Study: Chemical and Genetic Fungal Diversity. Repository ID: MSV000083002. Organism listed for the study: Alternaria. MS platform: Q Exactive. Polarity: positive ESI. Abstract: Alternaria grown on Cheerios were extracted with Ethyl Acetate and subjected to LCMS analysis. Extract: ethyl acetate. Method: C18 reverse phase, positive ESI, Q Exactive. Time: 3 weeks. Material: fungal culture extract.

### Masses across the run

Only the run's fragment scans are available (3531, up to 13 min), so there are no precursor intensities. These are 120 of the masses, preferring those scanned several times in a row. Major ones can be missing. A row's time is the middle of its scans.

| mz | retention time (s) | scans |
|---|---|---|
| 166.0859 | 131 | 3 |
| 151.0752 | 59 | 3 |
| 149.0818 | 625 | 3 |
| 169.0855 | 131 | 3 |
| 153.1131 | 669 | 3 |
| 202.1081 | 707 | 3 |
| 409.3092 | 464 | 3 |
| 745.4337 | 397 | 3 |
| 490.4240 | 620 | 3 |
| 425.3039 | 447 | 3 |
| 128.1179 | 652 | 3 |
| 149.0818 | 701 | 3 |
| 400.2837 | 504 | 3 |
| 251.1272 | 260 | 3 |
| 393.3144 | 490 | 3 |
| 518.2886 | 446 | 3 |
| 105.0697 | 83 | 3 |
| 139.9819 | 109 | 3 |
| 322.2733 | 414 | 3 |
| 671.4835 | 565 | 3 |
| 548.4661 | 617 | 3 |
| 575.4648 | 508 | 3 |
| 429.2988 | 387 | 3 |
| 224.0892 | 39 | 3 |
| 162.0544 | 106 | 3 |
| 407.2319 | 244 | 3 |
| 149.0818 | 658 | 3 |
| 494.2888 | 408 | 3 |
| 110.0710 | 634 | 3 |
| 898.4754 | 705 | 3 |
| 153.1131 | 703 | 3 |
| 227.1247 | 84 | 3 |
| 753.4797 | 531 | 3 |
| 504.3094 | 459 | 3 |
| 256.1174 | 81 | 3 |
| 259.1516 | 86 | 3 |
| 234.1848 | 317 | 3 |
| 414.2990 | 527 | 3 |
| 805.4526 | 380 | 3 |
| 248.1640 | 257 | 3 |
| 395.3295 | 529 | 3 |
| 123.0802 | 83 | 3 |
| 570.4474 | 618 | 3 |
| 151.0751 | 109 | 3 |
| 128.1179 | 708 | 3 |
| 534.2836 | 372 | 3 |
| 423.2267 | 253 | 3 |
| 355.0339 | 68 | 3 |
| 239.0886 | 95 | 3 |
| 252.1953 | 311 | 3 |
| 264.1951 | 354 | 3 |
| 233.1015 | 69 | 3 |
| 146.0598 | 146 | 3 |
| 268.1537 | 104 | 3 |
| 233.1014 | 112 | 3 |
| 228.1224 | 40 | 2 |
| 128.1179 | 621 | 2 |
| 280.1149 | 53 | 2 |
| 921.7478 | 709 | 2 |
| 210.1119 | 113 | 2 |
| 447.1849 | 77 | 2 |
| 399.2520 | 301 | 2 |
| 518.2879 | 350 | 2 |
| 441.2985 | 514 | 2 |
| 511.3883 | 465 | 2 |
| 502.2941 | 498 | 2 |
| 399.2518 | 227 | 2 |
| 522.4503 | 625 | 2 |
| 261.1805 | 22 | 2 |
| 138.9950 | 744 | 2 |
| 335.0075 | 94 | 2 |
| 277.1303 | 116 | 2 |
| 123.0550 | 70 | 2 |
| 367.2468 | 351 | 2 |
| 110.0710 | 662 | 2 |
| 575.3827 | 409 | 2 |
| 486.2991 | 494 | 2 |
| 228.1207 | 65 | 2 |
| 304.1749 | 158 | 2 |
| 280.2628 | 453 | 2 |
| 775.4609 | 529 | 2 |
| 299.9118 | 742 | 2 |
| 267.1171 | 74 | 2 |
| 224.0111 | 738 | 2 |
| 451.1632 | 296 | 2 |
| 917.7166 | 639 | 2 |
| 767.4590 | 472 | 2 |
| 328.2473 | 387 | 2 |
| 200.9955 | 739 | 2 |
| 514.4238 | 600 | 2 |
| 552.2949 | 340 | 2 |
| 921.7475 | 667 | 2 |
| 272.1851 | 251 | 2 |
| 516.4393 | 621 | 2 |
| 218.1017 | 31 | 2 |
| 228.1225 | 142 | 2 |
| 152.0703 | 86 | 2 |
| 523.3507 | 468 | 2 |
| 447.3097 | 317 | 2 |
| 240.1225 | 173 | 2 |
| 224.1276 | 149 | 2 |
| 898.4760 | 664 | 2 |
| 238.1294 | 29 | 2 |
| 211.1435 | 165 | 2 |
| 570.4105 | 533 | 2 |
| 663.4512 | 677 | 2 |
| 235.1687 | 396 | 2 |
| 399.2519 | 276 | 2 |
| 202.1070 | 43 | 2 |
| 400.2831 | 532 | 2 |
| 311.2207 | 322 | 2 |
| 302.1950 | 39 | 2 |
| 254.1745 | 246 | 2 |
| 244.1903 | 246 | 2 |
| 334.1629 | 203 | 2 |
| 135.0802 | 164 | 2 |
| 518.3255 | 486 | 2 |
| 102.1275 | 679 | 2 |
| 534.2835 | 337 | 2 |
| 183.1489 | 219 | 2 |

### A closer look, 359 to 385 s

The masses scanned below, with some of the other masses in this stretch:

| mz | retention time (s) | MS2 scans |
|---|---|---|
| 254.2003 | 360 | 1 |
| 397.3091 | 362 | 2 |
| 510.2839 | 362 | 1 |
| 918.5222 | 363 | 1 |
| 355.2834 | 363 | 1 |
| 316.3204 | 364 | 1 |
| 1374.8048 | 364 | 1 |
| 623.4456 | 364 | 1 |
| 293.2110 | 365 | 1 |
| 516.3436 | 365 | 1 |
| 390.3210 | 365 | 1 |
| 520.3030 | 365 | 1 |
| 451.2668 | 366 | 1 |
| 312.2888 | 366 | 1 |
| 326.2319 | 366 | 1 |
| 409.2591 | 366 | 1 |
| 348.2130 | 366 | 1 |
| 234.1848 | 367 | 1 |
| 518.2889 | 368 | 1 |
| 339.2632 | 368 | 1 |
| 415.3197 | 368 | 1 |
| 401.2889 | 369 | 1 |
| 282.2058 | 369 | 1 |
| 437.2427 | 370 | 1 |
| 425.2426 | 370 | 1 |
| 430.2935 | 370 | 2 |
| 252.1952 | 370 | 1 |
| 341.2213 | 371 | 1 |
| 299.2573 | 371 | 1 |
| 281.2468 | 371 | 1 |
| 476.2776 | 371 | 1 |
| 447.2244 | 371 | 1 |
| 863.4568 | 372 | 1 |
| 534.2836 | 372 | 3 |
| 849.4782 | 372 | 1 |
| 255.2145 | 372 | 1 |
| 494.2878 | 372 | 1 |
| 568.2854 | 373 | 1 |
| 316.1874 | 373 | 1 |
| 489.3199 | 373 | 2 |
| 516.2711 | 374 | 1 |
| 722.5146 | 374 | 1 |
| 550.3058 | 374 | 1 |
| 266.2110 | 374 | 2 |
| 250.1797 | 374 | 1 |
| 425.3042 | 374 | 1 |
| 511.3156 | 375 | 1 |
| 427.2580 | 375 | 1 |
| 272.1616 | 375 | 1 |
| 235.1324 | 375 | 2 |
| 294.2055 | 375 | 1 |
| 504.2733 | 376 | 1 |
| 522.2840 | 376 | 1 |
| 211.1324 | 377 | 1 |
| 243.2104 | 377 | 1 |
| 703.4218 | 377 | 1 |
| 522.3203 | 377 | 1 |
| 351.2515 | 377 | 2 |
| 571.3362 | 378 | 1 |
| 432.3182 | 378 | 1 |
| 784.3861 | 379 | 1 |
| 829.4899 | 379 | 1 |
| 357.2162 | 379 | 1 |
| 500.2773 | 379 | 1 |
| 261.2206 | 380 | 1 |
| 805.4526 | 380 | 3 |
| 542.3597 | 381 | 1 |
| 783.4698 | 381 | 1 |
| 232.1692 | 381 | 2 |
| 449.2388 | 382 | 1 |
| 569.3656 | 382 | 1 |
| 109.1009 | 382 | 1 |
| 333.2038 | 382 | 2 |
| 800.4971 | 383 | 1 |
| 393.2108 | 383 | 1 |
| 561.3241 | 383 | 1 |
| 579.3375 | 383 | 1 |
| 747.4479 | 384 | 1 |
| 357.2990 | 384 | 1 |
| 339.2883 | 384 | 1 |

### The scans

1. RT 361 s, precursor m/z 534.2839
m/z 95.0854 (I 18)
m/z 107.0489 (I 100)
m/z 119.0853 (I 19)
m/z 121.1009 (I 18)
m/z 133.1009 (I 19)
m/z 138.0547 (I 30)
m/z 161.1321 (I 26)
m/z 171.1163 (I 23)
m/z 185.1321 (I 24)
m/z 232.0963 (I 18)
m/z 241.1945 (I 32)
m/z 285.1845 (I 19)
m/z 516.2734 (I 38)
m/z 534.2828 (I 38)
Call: Ion formula C32H40NO6+; adduct and structure open.
Peak formulas, by exact mass: 95.0854 C7H11+ | 107.0489 C7H7O+ | 119.0853 C9H11+ | 121.1009 C9H13+ | 133.1009 C10H13+ | 138.0547 C7H8NO2+ | 161.1321 C12H17+ | 171.1163 C13H15+ | 185.1321 C14H17+ | 232.0963 C13H14NO3+ | 241.1945 C18H25+ | 285.1845 C19H25O2+ | 516.2734 C32H38NO5+ (H2O lost) | 534.2828 precursor

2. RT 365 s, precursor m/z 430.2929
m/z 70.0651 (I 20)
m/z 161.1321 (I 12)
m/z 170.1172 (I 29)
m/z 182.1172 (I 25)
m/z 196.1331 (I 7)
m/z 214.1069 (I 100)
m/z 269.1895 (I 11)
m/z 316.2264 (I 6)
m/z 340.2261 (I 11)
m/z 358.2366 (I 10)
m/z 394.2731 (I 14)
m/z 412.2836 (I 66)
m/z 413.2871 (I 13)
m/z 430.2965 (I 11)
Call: [M+H]+ of C26H39NO4; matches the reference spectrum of c1(O)c(C(=O)C2C3C(C)CC(C)CC3C=CC2C2(C)OC2C)c(O)n(C)c1C(C)CC. Stereochemistry is not determined.
Peak formulas, by exact mass: 161.1321 C12H17+ | 170.1172 C9H16NO2+ (*c1c(O)c(C(C)CC)n(C)c1O) | 182.1172 C10H16NO2+ | 196.1331 C11H18NO2+ | 214.1069 C10H16NO4+ | 316.2264 C20H30NO2+ | 340.2261 C22H30NO2+ (C4H10O2 lost) | 358.2366 C22H32NO3+ (*C1C=CC2CC(C)CC(C)C2C1C(=O)c1c(O)c(C(C)CC)n(C)c1O) | 394.2731 C26H36NO2+ (2 H2O lost) | 412.2836 C26H38NO3+ (H2O lost) | 430.2965 precursor

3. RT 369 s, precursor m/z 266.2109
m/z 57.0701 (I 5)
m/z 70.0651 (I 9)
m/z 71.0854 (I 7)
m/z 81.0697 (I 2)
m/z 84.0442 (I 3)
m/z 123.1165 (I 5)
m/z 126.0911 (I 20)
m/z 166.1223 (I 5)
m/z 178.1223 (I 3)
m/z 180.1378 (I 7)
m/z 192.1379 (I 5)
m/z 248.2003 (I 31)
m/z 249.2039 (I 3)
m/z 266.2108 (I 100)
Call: Ion formula C16H28NO2+; adduct and structure open.
Peak formulas, by exact mass: 57.0701 C4H9+ | 70.0651 C4H8N+ | 71.0854 C5H11+ | 81.0697 C6H9+ | 84.0442 C4H6NO+ | 123.1165 C9H15+ | 126.0911 C7H12NO+ | 166.1223 C10H16NO+ | 178.1223 C11H16NO+ (C5H12O lost) | 180.1378 C11H18NO+ (C5H10O lost) | 192.1379 C12H18NO+ (C4H10O lost) | 248.2003 C16H26NO+ (H2O lost) | 266.2108 precursor

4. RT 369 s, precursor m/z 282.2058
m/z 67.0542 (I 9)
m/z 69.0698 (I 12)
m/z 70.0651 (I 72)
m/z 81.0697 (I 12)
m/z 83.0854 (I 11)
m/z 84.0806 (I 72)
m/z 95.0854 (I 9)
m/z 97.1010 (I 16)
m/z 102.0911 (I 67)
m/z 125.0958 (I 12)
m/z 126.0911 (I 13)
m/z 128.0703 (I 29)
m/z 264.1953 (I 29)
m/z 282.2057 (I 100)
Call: [M+H]+ of C16H27NO3. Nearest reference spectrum 1-[2-(hydroxymethyl)pyrrolidin-1-yl]-2-methyldec-8-ene-1,3-dione, CC=CCCCCC(=O)C(C)C(=O)N1CCCC1CO; the fit is partial, so an isomer is as likely. Belongs to Organoheterocyclic compounds > Pyrrolidines.
Peak formulas, by exact mass: 67.0542 C5H7+ | 69.0698 C5H9+ | 81.0697 C6H9+ | 83.0854 C6H11+ | 84.0806 C5H10N+ | 95.0854 C7H11+ | 97.1010 C7H13+ | 102.0911 C5H12NO+ | 125.0958 C8H13O+ | 128.0703 C6H10NO2+ | 264.1953 C16H26NO2+ (H2O lost) | 282.2057 precursor

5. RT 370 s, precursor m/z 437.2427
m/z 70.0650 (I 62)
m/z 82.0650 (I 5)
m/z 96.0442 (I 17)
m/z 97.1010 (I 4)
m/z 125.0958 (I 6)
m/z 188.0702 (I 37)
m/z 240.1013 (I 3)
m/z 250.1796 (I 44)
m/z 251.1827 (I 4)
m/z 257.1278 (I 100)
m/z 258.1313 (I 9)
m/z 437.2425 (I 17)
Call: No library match. Candidate ion formulas, none certain: C26H33N2O4+, score 0.46. Fragments with one fitting formula: 125.0958 C8H13O+, 96.0442 C5H6NO+, 82.0650 C5H8N+, 70.0650 C4H8N+.

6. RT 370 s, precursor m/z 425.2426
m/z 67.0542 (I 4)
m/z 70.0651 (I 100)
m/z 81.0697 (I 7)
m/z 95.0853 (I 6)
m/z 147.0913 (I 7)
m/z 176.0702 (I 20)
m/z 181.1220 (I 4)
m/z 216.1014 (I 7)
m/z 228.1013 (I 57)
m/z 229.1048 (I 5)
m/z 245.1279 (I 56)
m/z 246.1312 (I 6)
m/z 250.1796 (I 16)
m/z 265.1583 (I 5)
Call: C25H33N2O4+; most likely C25H32N2O4 as [M+H]+. No structure assigned.
Peak formulas, by exact mass: 67.0542 C5H7+ | 70.0651 C4H8N+ | 81.0697 C6H9+ | 95.0853 C7H11+ | 147.0913 C9H11N2+ | 176.0702 C10H10NO2+ | 181.1220 C11H17O2+ | 216.1014 C13H14NO2+ | 228.1013 C14H14NO2+ | 245.1279 C14H17N2O2+ | 250.1796 C15H24NO2+ | 265.1583 C19H21O+

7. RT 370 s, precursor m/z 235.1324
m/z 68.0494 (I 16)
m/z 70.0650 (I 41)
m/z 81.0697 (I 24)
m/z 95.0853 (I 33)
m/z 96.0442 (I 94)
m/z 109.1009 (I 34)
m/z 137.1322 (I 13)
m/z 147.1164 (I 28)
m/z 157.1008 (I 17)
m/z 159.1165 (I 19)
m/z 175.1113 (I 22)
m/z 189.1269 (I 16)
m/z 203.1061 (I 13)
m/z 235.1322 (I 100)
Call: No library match. No formula scored well. Mass differences fit CH4O to 203.1061, CH2O2 to 189.1269, C2H4O2 to 175.1113. Fragments with one fitting formula: 159.1165 C12H15+, 157.1008 C12H13+, 147.1164 C11H15+, 137.1322 C10H17+, 109.1009 C8H13+, 95.0853 C7H11+, 81.0697 C6H9+, 70.0650 C4H8N+, 68.0494 C4H6N+.

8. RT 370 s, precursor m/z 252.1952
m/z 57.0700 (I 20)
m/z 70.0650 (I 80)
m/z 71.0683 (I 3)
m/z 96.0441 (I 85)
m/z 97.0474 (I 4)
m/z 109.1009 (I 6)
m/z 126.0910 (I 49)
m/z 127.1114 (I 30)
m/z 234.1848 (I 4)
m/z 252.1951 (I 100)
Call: Ion formula C15H26NO2+; adduct and structure open.
Peak formulas, by exact mass: 57.0700 C4H9+ | 70.0650 C4H8N+ | 96.0441 C5H6NO+ | 109.1009 C8H13+ | 126.0910 C7H12NO+ | 127.1114 C8H15O+ | 234.1848 C15H24NO+ (H2O lost) | 252.1951 precursor

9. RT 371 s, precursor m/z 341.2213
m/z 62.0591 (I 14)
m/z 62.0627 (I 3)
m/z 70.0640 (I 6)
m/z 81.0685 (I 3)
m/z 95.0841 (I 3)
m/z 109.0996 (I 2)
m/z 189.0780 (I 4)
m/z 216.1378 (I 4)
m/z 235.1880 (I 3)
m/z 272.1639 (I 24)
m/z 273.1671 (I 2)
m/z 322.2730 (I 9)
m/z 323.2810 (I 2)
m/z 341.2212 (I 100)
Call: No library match. No formula scored well.

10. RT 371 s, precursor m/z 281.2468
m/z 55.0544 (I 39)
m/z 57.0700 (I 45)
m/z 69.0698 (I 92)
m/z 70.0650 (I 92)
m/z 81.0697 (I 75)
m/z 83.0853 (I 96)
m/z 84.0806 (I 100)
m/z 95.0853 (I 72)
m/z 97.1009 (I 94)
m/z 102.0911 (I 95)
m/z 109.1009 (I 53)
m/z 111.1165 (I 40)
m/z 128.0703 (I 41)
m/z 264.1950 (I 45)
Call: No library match. No formula scored well. Fragments with one fitting formula: 111.1165 C8H15+, 109.1009 C8H13+, 97.1009 C7H13+, 95.0853 C7H11+, 83.0853 C6H11+, 81.0697 C6H9+, 70.0650 C4H8N+, 69.0698 C5H9+, 57.0700 C4H9+, 55.0544 C4H7+.

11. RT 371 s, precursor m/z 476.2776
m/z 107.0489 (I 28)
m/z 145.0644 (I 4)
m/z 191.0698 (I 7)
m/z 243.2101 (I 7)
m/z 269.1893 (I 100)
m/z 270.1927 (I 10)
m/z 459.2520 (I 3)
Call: Tentative composition C30H38NO4+.
Peak formulas, by exact mass: 107.0489 C7H7O+ | 145.0644 C10H9O+ | 191.0698 C11H11O3+ | 243.2101 C18H27+ | 269.1893 C19H25O+

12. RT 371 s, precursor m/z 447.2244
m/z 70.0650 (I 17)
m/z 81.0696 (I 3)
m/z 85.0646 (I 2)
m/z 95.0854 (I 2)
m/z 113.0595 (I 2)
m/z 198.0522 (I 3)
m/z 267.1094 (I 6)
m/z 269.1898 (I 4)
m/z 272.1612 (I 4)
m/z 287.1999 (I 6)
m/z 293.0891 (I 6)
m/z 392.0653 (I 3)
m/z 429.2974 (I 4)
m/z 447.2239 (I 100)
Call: Appears at about the same time as scan 6, and together they fit one molecule, C25H32N2O4, as [M+H]+ there and [M+Na]+ here. The ion is then C25H32N2NaO4+.
Peak formulas, by exact mass: 70.0650 C4H8N+ | 81.0696 C6H9+ | 85.0646 C5H9O+ | 95.0854 C7H11+ | 113.0595 C6H9O2+ | 198.0522 C10H9NNaO2+ | 267.1094 C14H16N2NaO2+ | 269.1898 C19H25O+ | 272.1612 C15H23NNaO2+ | 287.1999 C19H27O2+ | 293.0891 C15H14N2NaO3+ | 447.2239 precursor

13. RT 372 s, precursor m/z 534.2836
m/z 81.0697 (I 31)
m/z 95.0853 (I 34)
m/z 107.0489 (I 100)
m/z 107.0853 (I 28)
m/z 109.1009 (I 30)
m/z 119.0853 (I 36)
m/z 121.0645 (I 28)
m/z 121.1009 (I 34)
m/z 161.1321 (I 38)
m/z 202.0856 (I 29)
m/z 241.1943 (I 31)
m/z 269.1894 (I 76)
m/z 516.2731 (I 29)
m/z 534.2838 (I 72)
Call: Tentative composition C32H40NO6+.
Peak formulas, by exact mass: 81.0697 C6H9+ | 95.0853 C7H11+ | 107.0489 C7H7O+ | 107.0853 C8H11+ | 109.1009 C8H13+ | 119.0853 C9H11+ | 121.0645 C8H9O+ | 121.1009 C9H13+ | 161.1321 C12H17+ | 202.0856 C12H12NO2+ | 241.1943 C18H25+ | 269.1894 C19H25O+ | 516.2731 C32H38NO5+ (H2O lost) | 534.2838 precursor

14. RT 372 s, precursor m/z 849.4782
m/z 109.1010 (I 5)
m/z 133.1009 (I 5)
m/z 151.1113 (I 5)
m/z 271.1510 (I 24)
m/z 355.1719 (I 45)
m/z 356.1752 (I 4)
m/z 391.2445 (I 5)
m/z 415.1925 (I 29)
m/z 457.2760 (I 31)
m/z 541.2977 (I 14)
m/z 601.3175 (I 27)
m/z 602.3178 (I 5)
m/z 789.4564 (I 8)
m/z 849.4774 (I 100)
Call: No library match. No formula scored well. Mass differences fit C2H4O2 to 789.4564. Fragments with one fitting formula: 151.1113 C10H15O+, 133.1009 C10H13+, 109.1010 C8H13+.

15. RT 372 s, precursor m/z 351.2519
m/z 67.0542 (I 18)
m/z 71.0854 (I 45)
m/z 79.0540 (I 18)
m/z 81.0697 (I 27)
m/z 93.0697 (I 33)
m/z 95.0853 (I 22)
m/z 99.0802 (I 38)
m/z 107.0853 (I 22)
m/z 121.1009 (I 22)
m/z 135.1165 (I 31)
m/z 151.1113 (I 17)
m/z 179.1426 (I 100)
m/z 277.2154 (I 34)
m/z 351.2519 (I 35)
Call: Ion formula C21H35O4+; adduct and structure open.
Peak formulas, by exact mass: 67.0542 C5H7+ | 71.0854 C5H11+ | 79.0540 C6H7+ | 81.0697 C6H9+ | 93.0697 C7H9+ | 95.0853 C7H11+ | 99.0802 C6H11O+ | 107.0853 C8H11+ | 121.1009 C9H13+ | 135.1165 C10H15+ | 151.1113 C10H15O+ | 179.1426 C12H19O+ | 277.2154 C18H29O2+ (C3H6O2 lost) | 351.2519 precursor

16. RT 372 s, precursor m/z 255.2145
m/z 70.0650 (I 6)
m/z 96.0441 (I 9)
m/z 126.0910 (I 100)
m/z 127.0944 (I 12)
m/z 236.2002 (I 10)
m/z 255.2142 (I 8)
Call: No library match. No formula scored well.

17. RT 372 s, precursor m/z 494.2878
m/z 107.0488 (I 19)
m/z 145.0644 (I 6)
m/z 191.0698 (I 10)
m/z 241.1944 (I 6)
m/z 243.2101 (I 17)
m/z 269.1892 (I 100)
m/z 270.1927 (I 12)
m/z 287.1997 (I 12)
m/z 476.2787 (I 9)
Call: Ion formula C30H40NO5+; adduct and structure open.
Peak formulas, by exact mass: 107.0488 C7H7O+ | 145.0644 C10H9O+ | 191.0698 C11H11O3+ | 241.1944 C18H25+ | 243.2101 C18H27+ | 269.1892 C19H25O+ | 287.1997 C19H27O2+ | 476.2787 C30H38NO4+ (H2O lost)

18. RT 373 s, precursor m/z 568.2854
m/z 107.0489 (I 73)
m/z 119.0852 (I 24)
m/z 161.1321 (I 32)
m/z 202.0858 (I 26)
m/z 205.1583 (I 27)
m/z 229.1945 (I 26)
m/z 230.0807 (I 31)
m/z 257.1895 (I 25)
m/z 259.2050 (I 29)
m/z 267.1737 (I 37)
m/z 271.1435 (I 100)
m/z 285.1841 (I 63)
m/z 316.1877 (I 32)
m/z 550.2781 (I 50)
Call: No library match. No formula scored well. Fragments with one fitting formula: 161.1321 C12H17+, 119.0852 C9H11+, 107.0489 C7H7O+.

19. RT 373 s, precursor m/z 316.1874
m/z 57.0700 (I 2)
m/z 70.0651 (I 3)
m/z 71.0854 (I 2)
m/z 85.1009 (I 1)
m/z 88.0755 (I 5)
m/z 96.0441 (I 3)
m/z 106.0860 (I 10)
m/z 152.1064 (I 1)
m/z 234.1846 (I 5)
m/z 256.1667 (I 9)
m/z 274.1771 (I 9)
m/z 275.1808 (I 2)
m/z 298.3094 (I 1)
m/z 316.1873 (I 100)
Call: C17H27NNaO3+; most likely C17H27NO3 as [M+Na]+. No structure assigned.
Peak formulas, by exact mass: 57.0700 C4H9+ | 70.0651 C4H8N+ | 71.0854 C5H11+ | 85.1009 C6H13+ | 88.0755 C4H10NO+ | 96.0441 C5H6NO+ | 106.0860 C4H12NO2+ | 152.1064 C9H14NO+ | 234.1846 C15H24NO+ (C2H3NaO2 lost) | 256.1667 C15H23NNaO+ (C2H4O2 lost) | 274.1771 C15H25NNaO2+ (C2H2O lost) | 316.1873 precursor

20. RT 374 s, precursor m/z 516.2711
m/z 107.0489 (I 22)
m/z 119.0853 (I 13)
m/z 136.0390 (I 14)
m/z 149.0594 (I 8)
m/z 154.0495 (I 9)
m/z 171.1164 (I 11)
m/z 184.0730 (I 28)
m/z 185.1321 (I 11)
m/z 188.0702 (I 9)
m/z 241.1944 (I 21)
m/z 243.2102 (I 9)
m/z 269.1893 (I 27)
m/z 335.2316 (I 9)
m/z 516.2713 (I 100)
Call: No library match. Candidate ion formulas, none certain: C24H42N3O7S+, score 0.14. Fragments with one fitting formula: 171.1164 C13H15+, 154.0495 C7H8NO3+, 119.0853 C9H11+, 107.0489 C7H7O+.

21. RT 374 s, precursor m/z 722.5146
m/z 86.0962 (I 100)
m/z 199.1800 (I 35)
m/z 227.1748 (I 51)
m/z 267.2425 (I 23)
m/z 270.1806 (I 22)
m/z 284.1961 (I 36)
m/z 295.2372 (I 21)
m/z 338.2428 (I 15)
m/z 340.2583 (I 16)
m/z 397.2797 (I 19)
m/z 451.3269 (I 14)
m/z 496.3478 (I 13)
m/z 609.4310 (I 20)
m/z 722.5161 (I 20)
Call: C37H68N7O7+; most likely C37H67N7O7 as [M+H]+. No structure assigned. Class: Carboxylic acids and derivatives.
Peak formulas, by exact mass: 86.0962 C5H12N+ | 199.1800 C11H23N2O+ | 227.1748 C12H23N2O2+ | 267.2425 C16H31N2O+ | 270.1806 C13H24N3O3+ | 284.1961 C14H26N3O3+ | 295.2372 C17H31N2O2+ | 338.2428 C18H32N3O3+ | 340.2583 C18H34N3O3+ | 397.2797 C20H37N4O4+ | 451.3269 C24H43N4O4+ | 496.3478 C25H46N5O5+ | 609.4310 C31H57N6O6+ | 722.5161 precursor

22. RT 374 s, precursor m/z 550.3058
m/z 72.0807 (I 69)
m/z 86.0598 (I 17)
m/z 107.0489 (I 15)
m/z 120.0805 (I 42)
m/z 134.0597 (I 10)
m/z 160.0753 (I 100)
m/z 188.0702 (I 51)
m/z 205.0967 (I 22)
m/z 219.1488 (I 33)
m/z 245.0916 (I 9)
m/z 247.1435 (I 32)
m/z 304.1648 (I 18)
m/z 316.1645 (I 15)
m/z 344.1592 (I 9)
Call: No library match. No formula scored well. Fragments with one fitting formula: 120.0805 C8H10N+, 107.0489 C7H7O+, 86.0598 C4H8NO+, 72.0807 C4H10N+.

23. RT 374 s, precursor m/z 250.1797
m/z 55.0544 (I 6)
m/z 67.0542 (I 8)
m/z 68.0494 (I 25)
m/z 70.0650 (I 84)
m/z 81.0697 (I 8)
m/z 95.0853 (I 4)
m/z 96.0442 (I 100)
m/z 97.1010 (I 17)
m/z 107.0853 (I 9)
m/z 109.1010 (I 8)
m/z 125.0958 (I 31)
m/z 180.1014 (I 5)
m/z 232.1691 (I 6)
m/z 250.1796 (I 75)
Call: [M+H]+ of C15H23NO2; best candidate, uncertain: 1-(2,3-dihydro-1H-pyrrol-1-yl)-2-methyldec-8-ene-1,3-dione, CC=CCCCCC(=O)C(C)C(=O)N1C=CCC1. Class: Organooxygen compounds.
Chance of each structure for C15H23NO2 [M+H]+: 1-(2,3-dihydro-1H-pyrrol-1-yl)-2-methyldec-8-ene-1,3-dione, CC=CCCCCC(=O)C(C)C(=O)N1C=CCC1 51% | something else 49%
Peak formulas, by exact mass: 55.0544 C4H7+ | 67.0542 C5H7+ | 68.0494 C4H6N+ | 70.0650 C4H8N+ | 81.0697 C6H9+ | 95.0853 C7H11+ | 96.0442 C5H6NO+ | 97.1010 C7H13+ | 107.0853 C8H11+ | 109.1010 C8H13+ | 125.0958 C8H13O+ | 180.1014 C10H14NO2+ (C5H10 lost) | 232.1691 C15H22NO+ (H2O lost) | 250.1796 precursor

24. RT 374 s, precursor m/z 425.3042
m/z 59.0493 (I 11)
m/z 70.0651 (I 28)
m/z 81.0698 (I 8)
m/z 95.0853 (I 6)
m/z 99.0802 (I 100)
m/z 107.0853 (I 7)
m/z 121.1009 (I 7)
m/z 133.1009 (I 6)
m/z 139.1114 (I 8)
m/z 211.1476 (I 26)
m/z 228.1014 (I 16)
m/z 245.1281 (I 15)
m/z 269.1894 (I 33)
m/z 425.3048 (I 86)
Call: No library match. No formula scored well. Fragments with one fitting formula: 139.1114 C9H15O+, 133.1009 C10H13+, 121.1009 C9H13+, 107.0853 C8H11+, 99.0802 C6H11O+, 95.0853 C7H11+, 81.0698 C6H9+, 70.0651 C4H8N+, 59.0493 C3H7O+.

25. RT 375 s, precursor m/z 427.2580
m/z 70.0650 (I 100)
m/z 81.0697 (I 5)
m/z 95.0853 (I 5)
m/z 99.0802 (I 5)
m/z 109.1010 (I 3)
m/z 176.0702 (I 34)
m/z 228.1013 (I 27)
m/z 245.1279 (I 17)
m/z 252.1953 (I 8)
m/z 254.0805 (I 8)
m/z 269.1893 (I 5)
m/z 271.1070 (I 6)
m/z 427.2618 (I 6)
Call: C25H35N2O4+; most likely C25H34N2O4 as [M+H]+. No structure assigned.
Peak formulas, by exact mass: 70.0650 C4H8N+ | 81.0697 C6H9+ | 95.0853 C7H11+ | 99.0802 C6H11O+ | 176.0702 C10H10NO2+ | 228.1013 C14H14NO2+ | 245.1279 C14H17N2O2+ | 252.1953 C15H26NO2+ | 254.0805 C15H12NO3+ | 269.1893 C19H25O+ | 271.1070 C15H15N2O3+ | 427.2618 precursor

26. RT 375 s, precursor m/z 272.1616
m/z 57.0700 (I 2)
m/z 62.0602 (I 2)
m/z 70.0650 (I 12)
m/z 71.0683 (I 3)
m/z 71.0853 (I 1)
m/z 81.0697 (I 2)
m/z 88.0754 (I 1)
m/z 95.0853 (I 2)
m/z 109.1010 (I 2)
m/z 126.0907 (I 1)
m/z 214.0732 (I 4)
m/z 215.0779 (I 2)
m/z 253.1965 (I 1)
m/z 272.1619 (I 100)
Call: C15H23NNaO2+; most likely C15H23NO2 as [M+Na]+. No structure assigned.
Peak formulas, by exact mass: 57.0700 C4H9+ | 62.0602 C2H8NO+ | 70.0650 C4H8N+ | 71.0853 C5H11+ | 81.0697 C6H9+ | 88.0754 C4H10NO+ | 95.0853 C7H11+ | 109.1010 C8H13+ | 126.0907 C7H12NO+ | 272.1619 precursor

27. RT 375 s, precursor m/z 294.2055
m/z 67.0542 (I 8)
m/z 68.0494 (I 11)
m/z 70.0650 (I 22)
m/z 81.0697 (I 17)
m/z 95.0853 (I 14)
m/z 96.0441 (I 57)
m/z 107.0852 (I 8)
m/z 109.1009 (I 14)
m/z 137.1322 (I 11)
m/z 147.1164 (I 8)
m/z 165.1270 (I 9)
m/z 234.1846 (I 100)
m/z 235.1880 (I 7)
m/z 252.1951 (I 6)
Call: Appears at about the same time as scan 19, and together they fit one molecule, C17H27NO3, as [M+Na]+ there and [M+H]+ here. The ion is then C17H28NO3+.
Peak formulas, by exact mass: 67.0542 C5H7+ | 68.0494 C4H6N+ | 70.0650 C4H8N+ | 81.0697 C6H9+ | 95.0853 C7H11+ | 96.0441 C5H6NO+ | 107.0852 C8H11+ | 109.1009 C8H13+ | 137.1322 C10H17+ | 147.1164 C11H15+ | 165.1270 C11H17O+ | 234.1846 C15H24NO+ (C2H4O2 lost) | 252.1951 C15H26NO2+ (C2H2O lost)

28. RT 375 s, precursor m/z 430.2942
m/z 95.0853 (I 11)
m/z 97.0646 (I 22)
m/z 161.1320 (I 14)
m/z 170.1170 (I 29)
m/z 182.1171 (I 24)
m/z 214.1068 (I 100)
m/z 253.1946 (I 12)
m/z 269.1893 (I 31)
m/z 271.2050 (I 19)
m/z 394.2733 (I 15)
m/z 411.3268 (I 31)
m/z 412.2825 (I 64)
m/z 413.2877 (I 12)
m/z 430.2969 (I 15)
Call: C26H39NO4, [M+H]+: CCC(C)c1c(O)c(C(=O)C2C3C(C)CC(C)CC3C=CC2C2(C)OC2C)c(O)n1C or an isomer (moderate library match).
Peak formulas, by exact mass: 95.0853 C7H11+ | 97.0646 C6H9O+ | 161.1320 C12H17+ | 170.1170 C9H16NO2+ | 182.1171 C10H16NO2+ | 214.1068 C10H16NO4+ | 394.2733 C26H36NO2+ (2 H2O lost) | 412.2825 C26H38NO3+ (H2O lost) | 430.2969 precursor

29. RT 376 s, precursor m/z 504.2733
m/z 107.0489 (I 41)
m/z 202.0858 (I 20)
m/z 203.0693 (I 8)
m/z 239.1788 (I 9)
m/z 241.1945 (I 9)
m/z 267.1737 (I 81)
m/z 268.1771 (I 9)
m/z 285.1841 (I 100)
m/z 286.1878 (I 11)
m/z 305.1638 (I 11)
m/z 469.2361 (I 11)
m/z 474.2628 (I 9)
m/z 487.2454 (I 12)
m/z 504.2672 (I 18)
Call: C31H38NO5+; most likely C31H37NO5 as [M+H]+. No structure assigned.
Peak formulas, by exact mass: 107.0489 C7H7O+ | 202.0858 C12H12NO2+ | 203.0693 C12H11O3+ | 239.1788 C18H23+ | 241.1945 C18H25+ | 267.1737 C19H23O+ | 285.1841 C19H25O2+ | 469.2361 C31H33O4+ (H2O + NH3 lost) | 474.2628 C30H36NO4+ (CH2O lost) | 487.2454 C31H35O5+ (NH3 lost) | 504.2672 precursor

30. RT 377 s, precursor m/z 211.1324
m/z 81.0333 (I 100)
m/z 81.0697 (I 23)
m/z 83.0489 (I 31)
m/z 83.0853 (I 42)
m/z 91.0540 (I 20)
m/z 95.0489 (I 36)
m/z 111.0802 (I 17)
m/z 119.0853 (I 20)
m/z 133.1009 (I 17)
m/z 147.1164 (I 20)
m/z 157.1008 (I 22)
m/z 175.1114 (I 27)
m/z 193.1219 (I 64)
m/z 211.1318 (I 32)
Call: Ion formula C12H19O3+; adduct and structure open.
Peak formulas, by exact mass: 81.0333 C5H5O+ | 81.0697 C6H9+ | 83.0489 C5H7O+ | 83.0853 C6H11+ | 91.0540 C7H7+ | 95.0489 C6H7O+ | 111.0802 C7H11O+ | 119.0853 C9H11+ (C3H8O3 lost) | 133.1009 C10H13+ (C2H6O3 lost) | 147.1164 C11H15+ (CH2O2 + H2O lost) | 157.1008 C12H13+ (3 H2O lost) | 175.1114 C12H15O+ (2 H2O lost) | 193.1219 C12H17O2+ (H2O lost) | 211.1318 precursor

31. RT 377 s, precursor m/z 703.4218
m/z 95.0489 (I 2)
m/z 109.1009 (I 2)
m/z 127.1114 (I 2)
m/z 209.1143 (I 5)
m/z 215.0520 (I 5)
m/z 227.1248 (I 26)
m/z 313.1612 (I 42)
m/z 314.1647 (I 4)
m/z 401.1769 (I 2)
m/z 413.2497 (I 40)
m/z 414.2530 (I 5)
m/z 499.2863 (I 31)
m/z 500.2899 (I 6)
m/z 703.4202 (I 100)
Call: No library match. No formula scored well. Fragments with one fitting formula: 109.1009 C8H13+, 95.0489 C6H7O+.

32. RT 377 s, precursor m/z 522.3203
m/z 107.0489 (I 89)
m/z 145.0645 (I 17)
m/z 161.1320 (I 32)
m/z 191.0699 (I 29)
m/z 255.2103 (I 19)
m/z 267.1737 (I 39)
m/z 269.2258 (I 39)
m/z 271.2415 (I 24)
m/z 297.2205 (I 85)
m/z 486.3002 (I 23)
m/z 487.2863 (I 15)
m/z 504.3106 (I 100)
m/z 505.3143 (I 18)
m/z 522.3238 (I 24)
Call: Ion formula C32H44NO5+; adduct and structure open.
Peak formulas, by exact mass: 107.0489 C7H7O+ | 145.0645 C10H9O+ | 161.1320 C12H17+ | 191.0699 C11H11O3+ | 255.2103 C19H27+ | 267.1737 C19H23O+ | 269.2258 C20H29+ | 271.2415 C20H31+ | 297.2205 C21H29O+ | 486.3002 C32H40NO3+ (2 H2O lost) | 504.3106 C32H42NO4+ (H2O lost) | 522.3238 precursor

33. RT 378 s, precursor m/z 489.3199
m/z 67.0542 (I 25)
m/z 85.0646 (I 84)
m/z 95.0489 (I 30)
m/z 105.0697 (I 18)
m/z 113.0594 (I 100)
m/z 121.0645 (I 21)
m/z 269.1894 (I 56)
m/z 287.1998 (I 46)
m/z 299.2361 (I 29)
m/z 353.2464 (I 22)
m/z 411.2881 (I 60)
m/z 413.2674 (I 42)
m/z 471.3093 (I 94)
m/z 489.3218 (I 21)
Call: Ion formula C29H45O6+; adduct and structure open. Class: Steroids and steroid derivatives.
Peak formulas, by exact mass: 67.0542 C5H7+ | 85.0646 C5H9O+ | 95.0489 C6H7O+ | 105.0697 C8H9+ | 113.0594 C6H9O2+ | 121.0645 C8H9O+ | 269.1894 C19H25O+ | 287.1998 C19H27O2+ | 299.2361 C21H31O+ | 353.2464 C24H33O2+ | 411.2881 C27H39O3+ (C2H6O3 lost) | 413.2674 C26H37O4+ (C3H8O2 lost) | 471.3093 C29H43O5+ (H2O lost) | 489.3218 precursor

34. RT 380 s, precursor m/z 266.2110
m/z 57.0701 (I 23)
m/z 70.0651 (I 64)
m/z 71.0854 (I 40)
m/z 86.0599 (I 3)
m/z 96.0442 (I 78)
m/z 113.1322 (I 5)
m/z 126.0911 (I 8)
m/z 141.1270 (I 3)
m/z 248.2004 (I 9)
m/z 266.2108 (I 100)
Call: Ion formula C16H28NO2+; adduct and structure open. Class: Organooxygen compounds.
Peak formulas, by exact mass: 57.0701 C4H9+ | 70.0651 C4H8N+ | 71.0854 C5H11+ | 96.0442 C5H6NO+ | 113.1322 C8H17+ | 126.0911 C7H12NO+ | 141.1270 C9H17O+ | 248.2004 C16H26NO+ (H2O lost) | 266.2108 precursor

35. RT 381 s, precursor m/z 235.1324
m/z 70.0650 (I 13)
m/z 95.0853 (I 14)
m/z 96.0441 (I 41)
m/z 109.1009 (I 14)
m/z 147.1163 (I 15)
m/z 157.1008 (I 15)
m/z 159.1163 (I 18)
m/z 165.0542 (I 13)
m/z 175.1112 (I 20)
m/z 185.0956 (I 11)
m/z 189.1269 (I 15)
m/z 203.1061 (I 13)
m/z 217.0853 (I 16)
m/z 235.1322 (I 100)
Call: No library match. No formula scored well. Mass differences fit CH4O to 203.1061, CH2O2 to 189.1269, C2H4O2 to 175.1112. Fragments with one fitting formula: 159.1163 C12H15+, 157.1008 C12H13+, 147.1163 C11H15+, 109.1009 C8H13+, 95.0853 C7H11+, 70.0650 C4H8N+.

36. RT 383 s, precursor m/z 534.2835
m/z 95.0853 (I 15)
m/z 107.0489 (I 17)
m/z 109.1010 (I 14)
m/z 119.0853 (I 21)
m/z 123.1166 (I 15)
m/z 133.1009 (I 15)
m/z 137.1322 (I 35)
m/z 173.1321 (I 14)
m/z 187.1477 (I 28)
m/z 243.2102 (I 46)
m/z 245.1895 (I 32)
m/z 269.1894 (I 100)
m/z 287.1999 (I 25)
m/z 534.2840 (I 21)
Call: Ion formula C32H40NO6+; adduct and structure open.
Peak formulas, by exact mass: 95.0853 C7H11+ | 107.0489 C7H7O+ | 109.1010 C8H13+ | 119.0853 C9H11+ | 123.1166 C9H15+ | 133.1009 C10H13+ | 137.1322 C10H17+ | 173.1321 C13H17+ | 187.1477 C14H19+ | 243.2102 C18H27+ | 245.1895 C17H25O+ | 269.1894 C19H25O+ | 287.1999 C19H27O2+ | 534.2840 precursor

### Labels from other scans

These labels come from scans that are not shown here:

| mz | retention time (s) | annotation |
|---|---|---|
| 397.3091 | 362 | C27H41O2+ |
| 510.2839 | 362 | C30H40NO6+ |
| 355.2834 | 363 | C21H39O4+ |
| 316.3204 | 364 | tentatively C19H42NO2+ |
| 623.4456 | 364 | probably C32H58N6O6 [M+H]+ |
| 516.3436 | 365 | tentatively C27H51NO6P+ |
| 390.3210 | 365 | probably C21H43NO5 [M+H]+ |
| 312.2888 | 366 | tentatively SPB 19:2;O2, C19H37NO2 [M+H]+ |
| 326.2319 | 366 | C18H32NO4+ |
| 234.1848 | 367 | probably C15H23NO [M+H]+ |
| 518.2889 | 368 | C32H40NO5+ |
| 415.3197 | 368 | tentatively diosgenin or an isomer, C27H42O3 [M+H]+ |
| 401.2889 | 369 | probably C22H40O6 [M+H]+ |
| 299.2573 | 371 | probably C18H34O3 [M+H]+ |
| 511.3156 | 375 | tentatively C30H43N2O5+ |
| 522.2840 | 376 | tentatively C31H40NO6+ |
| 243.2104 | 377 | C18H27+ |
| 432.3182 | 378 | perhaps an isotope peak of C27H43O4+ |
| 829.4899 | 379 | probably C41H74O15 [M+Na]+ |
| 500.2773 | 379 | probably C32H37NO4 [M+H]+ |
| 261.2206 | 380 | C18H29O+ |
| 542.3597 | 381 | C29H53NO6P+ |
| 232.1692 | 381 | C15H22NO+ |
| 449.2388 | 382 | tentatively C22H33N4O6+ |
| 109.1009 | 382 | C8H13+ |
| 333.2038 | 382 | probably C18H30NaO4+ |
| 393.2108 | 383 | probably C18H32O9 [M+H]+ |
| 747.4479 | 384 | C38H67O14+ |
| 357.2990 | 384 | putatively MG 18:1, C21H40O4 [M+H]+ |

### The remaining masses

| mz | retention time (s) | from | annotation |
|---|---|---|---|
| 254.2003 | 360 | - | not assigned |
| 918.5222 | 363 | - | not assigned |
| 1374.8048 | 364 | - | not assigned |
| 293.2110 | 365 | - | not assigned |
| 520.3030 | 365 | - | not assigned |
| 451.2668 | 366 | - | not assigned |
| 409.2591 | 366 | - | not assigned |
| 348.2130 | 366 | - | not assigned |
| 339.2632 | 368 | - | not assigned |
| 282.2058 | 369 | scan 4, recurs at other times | tentatively 1-[2-(hydroxymethyl)pyrrolidin-1-yl]-2-methyldec-8-ene-1,3-dione or an isomer, C16H27NO3 [M+H]+ (perhaps background, or a peak's tail) |
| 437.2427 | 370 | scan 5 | not assigned |
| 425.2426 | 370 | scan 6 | probably C25H32N2O4 [M+H]+ |
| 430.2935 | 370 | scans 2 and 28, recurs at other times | putatively CCC(C)c1c(O)c(C(=O)C2C3C(C)CC(C)CC3C=CC2C2(C)OC2C)c(O)n1C, C26H39NO4 [M+H]+ (perhaps background, or a peak's tail) |
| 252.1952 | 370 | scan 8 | C15H26NO2+ |
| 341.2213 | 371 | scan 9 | not assigned |
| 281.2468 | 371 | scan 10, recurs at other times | not assigned (perhaps background, or a peak's tail) |
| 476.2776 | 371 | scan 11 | tentatively C30H38NO4+ |
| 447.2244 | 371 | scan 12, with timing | probably [M+Na]+ of the molecule that gives 425.2426 (C25H32N2O4) |
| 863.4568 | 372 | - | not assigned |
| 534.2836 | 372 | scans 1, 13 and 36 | C32H40NO6+ |
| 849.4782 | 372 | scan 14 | not assigned |
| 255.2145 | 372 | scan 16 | not assigned |
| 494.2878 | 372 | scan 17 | C30H40NO5+ |
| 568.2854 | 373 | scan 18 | not assigned |
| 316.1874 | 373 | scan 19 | probably C17H27NO3 [M+Na]+ |
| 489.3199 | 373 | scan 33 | C29H45O6+ |
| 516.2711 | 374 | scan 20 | not assigned |
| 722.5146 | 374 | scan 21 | probably C37H67N7O7 [M+H]+ |
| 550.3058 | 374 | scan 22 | not assigned |
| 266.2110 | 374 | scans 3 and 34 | C16H28NO2+ |
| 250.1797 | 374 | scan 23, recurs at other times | tentatively 1-(2,3-dihydro-1H-pyrrol-1-yl)-2-methyldec-8-ene-1,3-dione, C15H23NO2 [M+H]+ (perhaps background, or a peak's tail) |
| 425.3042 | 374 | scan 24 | not assigned |
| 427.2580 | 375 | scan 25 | probably C25H34N2O4 [M+H]+ |
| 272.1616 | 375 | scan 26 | probably C15H23NO2 [M+Na]+ |
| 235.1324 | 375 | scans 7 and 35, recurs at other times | not assigned (perhaps background, or a peak's tail) |
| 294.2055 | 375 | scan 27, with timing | probably [M+H]+ of the molecule that gives 316.1874 (C17H27NO3) |
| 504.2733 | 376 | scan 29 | probably C31H37NO5 [M+H]+ |
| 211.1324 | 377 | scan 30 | C12H19O3+ |
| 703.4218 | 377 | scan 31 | not assigned |
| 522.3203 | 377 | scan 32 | C32H44NO5+ |
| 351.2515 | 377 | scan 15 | C21H35O4+ |
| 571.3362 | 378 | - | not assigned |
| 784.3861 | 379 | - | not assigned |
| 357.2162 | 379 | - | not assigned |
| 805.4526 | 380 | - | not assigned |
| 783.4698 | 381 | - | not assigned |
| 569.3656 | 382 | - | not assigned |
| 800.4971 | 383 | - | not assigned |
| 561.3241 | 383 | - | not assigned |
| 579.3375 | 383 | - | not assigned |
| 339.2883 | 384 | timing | probably [M+H-H2O]+ of the molecule that gives 357.2990 (putatively MG 18:1) |

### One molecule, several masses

- At 370 s, 2 masses probably come from one molecule, C25H32N2O4: 425.2426 [M+H]+ and 447.2244 [M+Na]+.
- At 373 s, 2 masses probably come from one molecule, C17H27NO3: 316.1874 [M+Na]+ and 294.2055 [M+H]+.
- At 384 s, 2 masses probably come from one molecule, putatively MG 18:1 (C21H40O4): 357.2990 [M+H]+ and 339.2883 [M+H-H2O]+.